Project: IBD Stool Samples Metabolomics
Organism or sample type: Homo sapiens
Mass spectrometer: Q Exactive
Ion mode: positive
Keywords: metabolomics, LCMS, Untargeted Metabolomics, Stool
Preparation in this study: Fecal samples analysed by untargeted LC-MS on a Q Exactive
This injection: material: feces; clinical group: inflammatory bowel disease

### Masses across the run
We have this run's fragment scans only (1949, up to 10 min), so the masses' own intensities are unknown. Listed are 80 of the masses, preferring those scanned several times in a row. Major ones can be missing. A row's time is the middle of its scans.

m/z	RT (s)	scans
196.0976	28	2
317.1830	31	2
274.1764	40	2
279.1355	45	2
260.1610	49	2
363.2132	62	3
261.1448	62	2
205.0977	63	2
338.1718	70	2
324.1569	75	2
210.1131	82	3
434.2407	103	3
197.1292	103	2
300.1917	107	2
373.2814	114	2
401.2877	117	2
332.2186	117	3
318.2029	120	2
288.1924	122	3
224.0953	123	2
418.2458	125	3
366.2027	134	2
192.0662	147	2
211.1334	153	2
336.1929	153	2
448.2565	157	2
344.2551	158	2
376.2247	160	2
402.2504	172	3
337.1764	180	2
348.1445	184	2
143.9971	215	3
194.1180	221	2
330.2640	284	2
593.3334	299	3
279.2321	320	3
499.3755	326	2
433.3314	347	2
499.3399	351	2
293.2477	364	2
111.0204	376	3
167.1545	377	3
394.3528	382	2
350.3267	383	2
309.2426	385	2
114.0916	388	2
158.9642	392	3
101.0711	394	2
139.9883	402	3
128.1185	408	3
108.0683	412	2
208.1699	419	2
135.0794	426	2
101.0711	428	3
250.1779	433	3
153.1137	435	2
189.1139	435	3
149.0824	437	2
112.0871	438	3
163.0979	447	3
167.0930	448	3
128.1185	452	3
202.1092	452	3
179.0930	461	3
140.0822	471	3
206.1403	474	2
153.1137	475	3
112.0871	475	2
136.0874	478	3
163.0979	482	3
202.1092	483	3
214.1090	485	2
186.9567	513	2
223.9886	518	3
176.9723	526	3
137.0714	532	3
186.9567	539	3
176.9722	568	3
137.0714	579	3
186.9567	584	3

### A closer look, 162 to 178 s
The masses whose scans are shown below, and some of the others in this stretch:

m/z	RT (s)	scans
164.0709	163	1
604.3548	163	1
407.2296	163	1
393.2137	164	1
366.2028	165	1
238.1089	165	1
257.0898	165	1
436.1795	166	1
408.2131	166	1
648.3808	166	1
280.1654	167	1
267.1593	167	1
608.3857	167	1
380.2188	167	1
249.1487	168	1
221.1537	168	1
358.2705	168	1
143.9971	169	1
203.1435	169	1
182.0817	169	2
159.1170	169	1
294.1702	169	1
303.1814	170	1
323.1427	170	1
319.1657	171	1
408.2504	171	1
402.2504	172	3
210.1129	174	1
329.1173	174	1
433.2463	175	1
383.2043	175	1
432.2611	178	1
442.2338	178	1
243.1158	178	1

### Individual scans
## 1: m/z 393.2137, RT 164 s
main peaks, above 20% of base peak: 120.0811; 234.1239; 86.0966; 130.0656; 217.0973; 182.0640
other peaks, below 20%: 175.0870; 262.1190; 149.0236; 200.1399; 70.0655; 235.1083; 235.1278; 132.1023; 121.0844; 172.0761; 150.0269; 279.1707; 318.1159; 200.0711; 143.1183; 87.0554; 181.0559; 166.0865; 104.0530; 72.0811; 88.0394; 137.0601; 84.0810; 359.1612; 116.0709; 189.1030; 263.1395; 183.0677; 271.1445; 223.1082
[M+H]+ of C19H28N4O5; a weak lead is Asn-Phe-Leu, CC(C)CC(NC(=O)C(Cc1ccccc1)NC(=O)C(N)CC(N)=O)C(=O)O or something close to it. Estimated probability 0.52. Class: Polypeptides.
Peak assignments:
70.0655 C4H8N+
72.0811 C4H10N+
84.0810 C5H10N+
86.0966 C5H12N+
87.0554 C3H7N2O+
88.0394 C3H6NO2+
120.0811 C8H10N+
130.0656 C9H8N+
132.1023 C6H14NO2+
137.0601 C8H9O2+
143.1183 C7H15N2O+
149.0236 C8H5O3+
166.0865 C9H12NO2+
172.0761 C11H10NO+
175.0870 C10H11N2O+
200.0711 C12H10NO2+ (loss of C7H19N3O3)
200.1399 C9H18N3O2+ (loss of C10H11NO3)
217.0973 C12H13N2O2+ (loss of C7H16N2O3)
234.1239 C12H16N3O2+ (loss of C7H13NO3)
235.1083 C12H15N2O3+ (loss of C7H14N2O2)
262.1190 C13H16N3O3+ (loss of C6H13NO2)
279.1707 C15H23N2O3+ (loss of C4H6N2O2)
Possible structures for C19H28N4O5 [M+H]+ (probability):
Asn-Phe-Leu, CC(C)CC(NC(=O)C(Cc1ccccc1)NC(=O)C(N)CC(N)=O)C(=O)O 32%
Asn-Phe-Ile, CCC(C)C(NC(=O)C(Cc1ccccc1)NC(=O)C(N)CC(N)=O)C(=O)O 9%
other 59%

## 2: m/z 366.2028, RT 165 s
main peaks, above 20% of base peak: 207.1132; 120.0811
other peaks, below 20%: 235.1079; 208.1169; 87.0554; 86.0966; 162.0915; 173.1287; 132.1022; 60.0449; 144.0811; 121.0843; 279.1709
Ion C18H28N3O5+, likely [M+H]+ of C18H27N3O5; structure open. Estimated probability 1.00. Class: Polypeptides.
Peak assignments:
60.0449 C2H6NO+
86.0966 C5H12N+
87.0554 C3H7N2O+
120.0811 C8H10N+
132.1022 C6H14NO2+
162.0915 C10H12NO+
173.1287 C8H17N2O2+ (loss of C10H11NO3)
207.1132 C11H15N2O2+ (loss of C7H13NO3)
235.1079 C12H15N2O3+ (loss of C6H13NO2)
Possible structures for C18H27N3O5 [M+H]+ (probability):
Ser-Phe-Leu, CC(C)CC(NC(=O)C(Cc1ccccc1)NC(=O)C(N)CO)C(=O)O 20%
Ser-Phe-Ile, CCC(C)C(NC(=O)C(Cc1ccccc1)NC(=O)C(N)CO)C(=O)O 14%
other 66%

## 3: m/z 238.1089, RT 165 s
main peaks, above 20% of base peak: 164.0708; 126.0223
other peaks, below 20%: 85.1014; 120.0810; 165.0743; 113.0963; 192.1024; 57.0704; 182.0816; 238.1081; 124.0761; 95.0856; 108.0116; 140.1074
Fragments with one fitting formula: 120.0810 C8H10N+, 113.0963 C7H13O+, 85.1014 C6H13+, 57.0704 C4H9+.

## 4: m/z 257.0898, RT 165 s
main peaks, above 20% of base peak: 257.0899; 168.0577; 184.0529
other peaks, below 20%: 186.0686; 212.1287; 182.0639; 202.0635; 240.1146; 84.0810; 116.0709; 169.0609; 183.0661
Tentatively 4-(2-hydroxyethyl)-6,7-dimethyl-1H-quinoxaline-2,3-dione, Cc1cc2[nH]c(=O)c(=O)n(CCO)c2cc1C (C12H14N2O3, [M+Na]+). Another ion of the same compound would help confirm this. Estimated probability 0.51.
Peak assignments:
84.0810 C5H10N+ (loss of C7H4NNaO3)
168.0577 C12H8O+•
184.0529 C12H8O2+•
257.0899 C12H14N2NaO3+ (precursor)

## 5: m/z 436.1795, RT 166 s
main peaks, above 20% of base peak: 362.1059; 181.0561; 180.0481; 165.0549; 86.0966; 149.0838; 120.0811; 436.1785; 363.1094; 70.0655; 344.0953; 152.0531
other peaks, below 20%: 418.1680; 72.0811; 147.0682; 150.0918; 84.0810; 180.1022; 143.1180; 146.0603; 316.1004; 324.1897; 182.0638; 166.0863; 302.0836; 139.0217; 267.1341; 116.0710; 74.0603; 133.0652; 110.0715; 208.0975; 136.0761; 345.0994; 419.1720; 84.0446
Ion formula probably C22H30NO6S+. Estimated probability 0.68.
Peak assignments:
70.0655 C4H8N+
72.0811 C4H10N+
74.0603 C3H8NO+
84.0446 C4H6NO+
84.0810 C5H10N+
86.0966 C5H12N+
116.0710 C5H10NO2+
120.0811 C8H10N+
133.0652 C9H9O+
136.0761 C8H10NO+
139.0217 C7H7OS+
146.0603 C9H8NO+
147.0682 C9H9NO+•
149.0838 C9H11NO+•
150.0918 C9H12NO+
152.0531 C8H10NS+
165.0549 C9H9O3+
166.0863 C9H12NO2+
180.0481 C9H10NOS+
180.1022 C10H14NO2+
181.0561 C9H11NOS+•
182.0638 C9H12NOS+
208.0975 C11H14NO3+
316.1004 C17H18NO3S+ (loss of C5H12O3)
362.1059 C18H20NO5S+ (loss of C4H10O)
418.1680 C22H28NO5S+ (loss of H2O)
436.1785 C22H30NO6S+ (precursor)

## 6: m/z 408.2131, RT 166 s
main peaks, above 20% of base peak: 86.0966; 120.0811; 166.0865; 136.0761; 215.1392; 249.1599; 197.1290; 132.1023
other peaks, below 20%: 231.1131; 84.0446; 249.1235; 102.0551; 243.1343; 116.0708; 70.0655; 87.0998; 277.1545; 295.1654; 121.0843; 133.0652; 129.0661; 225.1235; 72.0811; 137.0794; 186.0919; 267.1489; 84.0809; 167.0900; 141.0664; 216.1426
[M+H]+ of C20H29N3O6; a weak lead is Glu-Leu-Phe, CC(C)CC(NC(=O)C(N)CCC(=O)O)C(=O)NC(Cc1ccccc1)C(=O)O or something close to it. Estimated probability 0.58. Class: Polypeptides.
Peak assignments:
70.0655 C4H8N+
72.0811 C4H10N+
84.0446 C4H6NO+
86.0966 C5H12N+
102.0551 C4H8NO2+
116.0708 C5H10NO2+
120.0811 C8H10N+
129.0661 C5H9N2O2+
132.1023 C6H14NO2+
133.0652 C9H9O+
136.0761 C8H10NO+
166.0865 C9H12NO2+
197.1290 C10H17N2O2+
215.1392 C10H19N2O3+ (loss of C10H11NO3)
225.1235 C11H17N2O3+ (loss of C9H13NO3)
231.1131 C13H15N2O2+ (loss of C7H15NO4)
243.1343 C11H19N2O4+ (loss of C9H11NO2)
249.1235 C13H17N2O3+ (loss of C7H13NO3)
249.1599 C14H21N2O2+ (loss of C6H9NO4)
277.1545 C15H21N2O3+ (loss of C5H9NO3)
295.1654 C15H23N2O4+ (loss of C5H7NO2)

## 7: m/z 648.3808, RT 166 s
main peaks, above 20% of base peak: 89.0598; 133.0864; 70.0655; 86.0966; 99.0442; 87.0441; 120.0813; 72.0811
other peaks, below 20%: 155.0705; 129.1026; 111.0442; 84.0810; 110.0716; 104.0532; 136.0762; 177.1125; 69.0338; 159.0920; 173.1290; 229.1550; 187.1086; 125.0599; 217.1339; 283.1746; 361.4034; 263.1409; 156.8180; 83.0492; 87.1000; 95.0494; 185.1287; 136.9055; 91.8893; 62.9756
Ion formula probably C28H58NO15+. Estimated probability 0.88.
Peak assignments:
69.0338 C4H5O+
83.0492 C5H7O+
87.0441 C4H7O2+
89.0598 C4H9O2+
95.0494 C6H7O+
99.0442 C5H7O2+
111.0442 C6H7O2+
125.0599 C7H9O2+
133.0864 C6H13O3+
155.0705 C8H11O3+
177.1125 C8H17O4+

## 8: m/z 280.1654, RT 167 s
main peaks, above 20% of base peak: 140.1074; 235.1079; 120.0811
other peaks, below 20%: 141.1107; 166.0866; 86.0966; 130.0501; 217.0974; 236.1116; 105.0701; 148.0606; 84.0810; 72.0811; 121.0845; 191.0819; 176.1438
Composition C14H22N3O3+; not identified further. Estimated probability 0.97.
Peak assignments:
72.0811 C4H10N+
84.0810 C5H10N+ (loss of C9H12N2O3)
86.0966 C5H12N+ (loss of C9H10N2O3)
105.0701 C8H9+ (loss of C6H13N3O3)
120.0811 C8H10N+ (loss of C6H12N2O3)
130.0501 C5H8NO3+ (loss of C9H14N2)
140.1074 C8H14NO+ (loss of C6H8N2O2)
166.0866 C9H12NO2+ (loss of C5H10N2O)
217.0974 C12H13N2O2+
235.1079 C12H15N2O3+ (loss of C2H7N)

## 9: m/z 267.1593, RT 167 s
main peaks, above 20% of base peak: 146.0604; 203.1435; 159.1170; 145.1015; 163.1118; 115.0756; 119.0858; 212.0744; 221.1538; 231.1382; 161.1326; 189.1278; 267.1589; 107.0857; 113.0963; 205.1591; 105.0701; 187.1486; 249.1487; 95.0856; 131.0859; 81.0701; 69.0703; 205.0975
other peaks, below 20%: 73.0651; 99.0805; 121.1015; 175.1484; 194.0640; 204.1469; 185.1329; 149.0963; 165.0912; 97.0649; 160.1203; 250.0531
Composition C15H23O4+; not identified further. Estimated probability 1.00.
Peak assignments:
69.0703 C5H9+ (loss of C10H14O4)
73.0651 C4H9O+ (loss of C11H14O3)
81.0701 C6H9+ (loss of C9H14O4)
95.0856 C7H11+ (loss of C8H12O4)
97.0649 C6H9O+ (loss of C9H14O3)
99.0805 C6H11O+ (loss of C9H12O3)
105.0701 C8H9+ (loss of C7H14O4)
107.0857 C8H11+ (loss of C7H12O4)
113.0963 C7H13O+ (loss of C8H10O3)
115.0756 C6H11O2+ (loss of C9H12O2)
119.0858 C9H11+ (loss of C6H12O4)
121.1015 C9H13+ (loss of C6H10O4)
131.0859 C10H11+ (loss of C5H12O4)
145.1015 C11H13+ (loss of C4H10O4)
149.0963 C10H13O+ (loss of C5H10O3)
159.1170 C12H15+ (loss of C3H8O4)
161.1326 C12H17+ (loss of C3H6O4)
163.1118 C11H15O+ (loss of C4H8O3)
165.0912 C10H13O2+ (loss of C5H10O2)
175.1484 C13H19+ (loss of C2H4O4)
185.1329 C14H17+
187.1486 C14H19+ (loss of CH4O4)
189.1278 C13H17O+ (loss of C2H6O3)
203.1435 C14H19O+ (loss of CH2O2 + H2O)
205.1591 C14H21O+ (loss of CH2O3)
221.1538 C14H21O2+ (loss of CH2O2)
231.1382 C15H19O2+ (loss of 2 H2O)
249.1487 C15H21O3+ (loss of H2O)
267.1589 C15H23O4+ (precursor)

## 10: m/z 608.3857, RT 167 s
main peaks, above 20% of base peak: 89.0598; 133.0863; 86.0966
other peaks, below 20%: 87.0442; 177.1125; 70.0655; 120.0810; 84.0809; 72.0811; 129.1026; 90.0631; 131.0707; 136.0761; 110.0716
Composition C26H58NO14+; not identified further. Estimated probability 0.99. Class: Organooxygen compounds.
Peak assignments:
87.0442 C4H7O2+
89.0598 C4H9O2+
131.0707 C6H11O3+
133.0863 C6H13O3+
177.1125 C8H17O4+

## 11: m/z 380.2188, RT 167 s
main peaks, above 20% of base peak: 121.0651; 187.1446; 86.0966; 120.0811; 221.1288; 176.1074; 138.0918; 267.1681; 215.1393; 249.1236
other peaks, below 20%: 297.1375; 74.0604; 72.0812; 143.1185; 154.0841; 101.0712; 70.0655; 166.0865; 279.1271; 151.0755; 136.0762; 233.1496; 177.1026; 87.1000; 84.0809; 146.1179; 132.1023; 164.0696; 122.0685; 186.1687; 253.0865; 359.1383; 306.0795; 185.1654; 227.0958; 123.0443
Ion C19H30N3O5+, likely [M+H]+ of C19H29N3O5; structure open. This scan alone may not settle the call. Estimated probability 0.79.
Peak assignments:
70.0655 C4H8N+
72.0812 C4H10N+
74.0604 C3H8NO+
84.0809 C5H10N+
86.0966 C5H12N+
101.0712 C4H9N2O+
120.0811 C8H10N+
121.0651 C8H9O+
123.0443 C7H7O2+
132.1023 C6H14NO2+
136.0762 C8H10NO+
138.0918 C8H12NO+
143.1185 C7H15N2O+
146.1179 C7H16NO2+
151.0755 C9H11O2+
166.0865 C9H12NO2+
176.1074 C11H14NO+
177.1026 C10H13N2O+
185.1654 C10H21N2O+ (loss of C9H9NO4)
187.1446 C9H19N2O2+ (loss of C10H11NO3)
215.1393 C10H19N2O3+ (loss of C9H11NO2)
221.1288 C12H17N2O2+ (loss of C7H13NO3)
233.1496 C10H21N2O4+ (loss of C9H9NO)
249.1236 C13H17N2O3+ (loss of C6H13NO2)
297.1375 C18H19NO3+•
Possible structures for C19H29N3O5 [M+H]+ (probability):
Ile-Thr-Phe, CCC(C)C(N)C(=O)NC(C(=O)NC(Cc1ccccc1)C(=O)O)C(C)O 27%
Leu-Thr-Phe, CC(C)CC(N)C(=O)NC(C(=O)NC(Cc1ccccc1)C(=O)O)C(C)O 6%
other 67%

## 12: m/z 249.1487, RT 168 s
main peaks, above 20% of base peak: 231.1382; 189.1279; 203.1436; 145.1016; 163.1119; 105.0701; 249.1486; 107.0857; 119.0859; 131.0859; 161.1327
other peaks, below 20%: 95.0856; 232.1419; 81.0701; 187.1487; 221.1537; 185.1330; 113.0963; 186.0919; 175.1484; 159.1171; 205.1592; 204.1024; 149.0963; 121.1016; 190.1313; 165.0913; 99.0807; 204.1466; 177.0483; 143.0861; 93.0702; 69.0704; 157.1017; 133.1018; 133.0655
Composition C15H21O3+; not identified further. Estimated probability 1.00.
Peak assignments:
69.0704 C5H9+ (loss of C10H12O3)
81.0701 C6H9+ (loss of C9H12O3)
93.0702 C7H9+ (loss of C8H12O3)
95.0856 C7H11+ (loss of C8H10O3)
99.0807 C6H11O+ (loss of C9H10O2)
105.0701 C8H9+ (loss of C7H12O3)
107.0857 C8H11+ (loss of C7H10O3)
113.0963 C7H13O+ (loss of C8H8O2)
119.0859 C9H11+ (loss of C6H10O3)
121.1016 C9H13+ (loss of C6H8O3)
131.0859 C10H11+ (loss of C5H10O3)
133.0655 C9H9O+ (loss of C6H12O2)
133.1018 C10H13+ (loss of C5H8O3)
143.0861 C11H11+ (loss of C4H10O3)
145.1016 C11H13+ (loss of C4H8O3)
149.0963 C10H13O+ (loss of C5H8O2)
157.1017 C12H13+ (loss of C3H8O3)
159.1171 C12H15+ (loss of C3H6O3)
161.1327 C12H17+ (loss of C3H4O3)
163.1119 C11H15O+ (loss of C4H6O2)
165.0913 C10H13O2+ (loss of C5H8O)
175.1484 C13H19+ (loss of C2H2O3)
185.1330 C14H17+ (loss of CH2O2 + H2O)
187.1487 C14H19+ (loss of CH2O3)
189.1279 C13H17O+ (loss of C2H4O2)
203.1436 C14H19O+ (loss of CH2O2)
205.1592 C14H21O+ (loss of CO2)
221.1537 C14H21O2+ (loss of CO)
231.1382 C15H19O2+ (loss of H2O)
249.1486 C15H21O3+ (precursor)

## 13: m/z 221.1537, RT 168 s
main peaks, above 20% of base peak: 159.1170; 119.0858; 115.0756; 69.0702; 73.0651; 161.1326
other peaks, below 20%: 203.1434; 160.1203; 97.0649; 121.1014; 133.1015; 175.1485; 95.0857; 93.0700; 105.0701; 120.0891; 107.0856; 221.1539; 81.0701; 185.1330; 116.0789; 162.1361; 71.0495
Composition C14H21O2+; not identified further. Estimated probability 1.00.
Peak assignments:
69.0702 C5H9+ (loss of C9H12O2)
73.0651 C4H9O+ (loss of C10H12O)
81.0701 C6H9+ (loss of C8H12O2)
93.0700 C7H9+ (loss of C7H12O2)
95.0857 C7H11+ (loss of C7H10O2)
97.0649 C6H9O+ (loss of C8H12O)
105.0701 C8H9+ (loss of C6H12O2)
107.0856 C8H11+ (loss of C6H10O2)
115.0756 C6H11O2+ (loss of C8H10)
119.0858 C9H11+ (loss of C5H10O2)
121.1014 C9H13+ (loss of C5H8O2)
133.1015 C10H13+ (loss of C4H8O2)
159.1170 C12H15+ (loss of C2H6O2)
161.1326 C12H17+ (loss of C2H4O2)
175.1485 C13H19+ (loss of CH2O2)
185.1330 C14H17+ (loss of 2 H2O)
203.1434 C14H19O+ (loss of H2O)
221.1539 C14H21O2+ (precursor)

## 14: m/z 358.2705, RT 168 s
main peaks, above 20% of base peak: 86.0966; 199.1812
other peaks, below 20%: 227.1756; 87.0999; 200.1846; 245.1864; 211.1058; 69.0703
Ion C18H36N3O4+, likely [M+H]+ of C18H35N3O4; structure open. Estimated probability 0.99.
Peak assignments:
86.0966 C5H12N+
199.1812 C11H23N2O+ (loss of C7H13NO3)
227.1756 C12H23N2O2+ (loss of C6H13NO2)
245.1864 C12H25N2O3+ (loss of C6H11NO)
Possible structures for C18H35N3O4 [M+H]+ (probability):
Leu-leu-leu, CC(C)CC(N)C(=O)NC(CC(C)C)C(=O)NC(CC(C)C)C(=O)O 15%
Ile-Ile-Ile, CCC(C)C(N)C(=O)NC(C(=O)NC(C(=O)O)C(C)CC)C(C)CC 4%
other 81%

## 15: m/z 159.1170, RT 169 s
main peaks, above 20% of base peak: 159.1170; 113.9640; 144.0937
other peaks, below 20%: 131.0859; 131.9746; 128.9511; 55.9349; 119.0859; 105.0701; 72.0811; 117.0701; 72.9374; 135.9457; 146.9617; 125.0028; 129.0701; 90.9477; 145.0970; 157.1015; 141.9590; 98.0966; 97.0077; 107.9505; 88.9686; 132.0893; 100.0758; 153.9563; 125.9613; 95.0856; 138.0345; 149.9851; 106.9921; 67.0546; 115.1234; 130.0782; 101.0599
Composition C12H15+; not identified further. May be an in-source fragment.

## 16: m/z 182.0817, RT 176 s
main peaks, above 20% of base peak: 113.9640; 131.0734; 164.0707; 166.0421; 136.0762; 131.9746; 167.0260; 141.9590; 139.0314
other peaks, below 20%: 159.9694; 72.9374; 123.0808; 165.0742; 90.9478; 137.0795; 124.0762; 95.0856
Ion formula probably C9H12NO3+. Much of the strong signal is not assigned to this ion.

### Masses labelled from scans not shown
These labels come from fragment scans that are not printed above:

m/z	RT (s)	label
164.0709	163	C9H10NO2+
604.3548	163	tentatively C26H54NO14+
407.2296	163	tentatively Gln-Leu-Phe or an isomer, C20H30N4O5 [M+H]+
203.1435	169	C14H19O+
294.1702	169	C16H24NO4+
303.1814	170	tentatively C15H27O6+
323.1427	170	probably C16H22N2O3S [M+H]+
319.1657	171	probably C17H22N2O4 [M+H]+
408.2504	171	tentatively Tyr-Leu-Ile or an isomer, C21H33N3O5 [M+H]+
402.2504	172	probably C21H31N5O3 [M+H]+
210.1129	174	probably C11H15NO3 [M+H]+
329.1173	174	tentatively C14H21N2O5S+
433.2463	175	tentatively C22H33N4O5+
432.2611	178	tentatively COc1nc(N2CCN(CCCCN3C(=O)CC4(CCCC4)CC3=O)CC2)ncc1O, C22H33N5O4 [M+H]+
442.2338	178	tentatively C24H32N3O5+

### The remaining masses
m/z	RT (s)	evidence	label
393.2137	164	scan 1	tentatively Asn-Phe-Leu or an isomer, C19H28N4O5 [M+H]+
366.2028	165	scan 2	probably C18H27N3O5 [M+H]+
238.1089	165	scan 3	not assigned
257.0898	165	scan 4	tentatively 4-(2-hydroxyethyl)-6,7-dimethyl-1H-quinoxaline-2,3-dione, C12H14N2O3 [M+Na]+
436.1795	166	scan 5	tentatively C22H30NO6S+
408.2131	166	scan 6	tentatively Glu-Leu-Phe or an isomer, C20H29N3O6 [M+H]+
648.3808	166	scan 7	tentatively C28H58NO15+
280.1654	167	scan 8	C14H22N3O3+
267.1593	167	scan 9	C15H23O4+
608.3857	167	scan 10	C26H58NO14+
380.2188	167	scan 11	probably C19H29N3O5 [M+H]+
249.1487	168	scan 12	C15H21O3+
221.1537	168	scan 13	C14H21O2+
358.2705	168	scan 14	probably C18H35N3O4 [M+H]+
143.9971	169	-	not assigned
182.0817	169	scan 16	tentatively C9H12NO3+ (the spectrum may be mixed)
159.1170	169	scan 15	probably C12H15+
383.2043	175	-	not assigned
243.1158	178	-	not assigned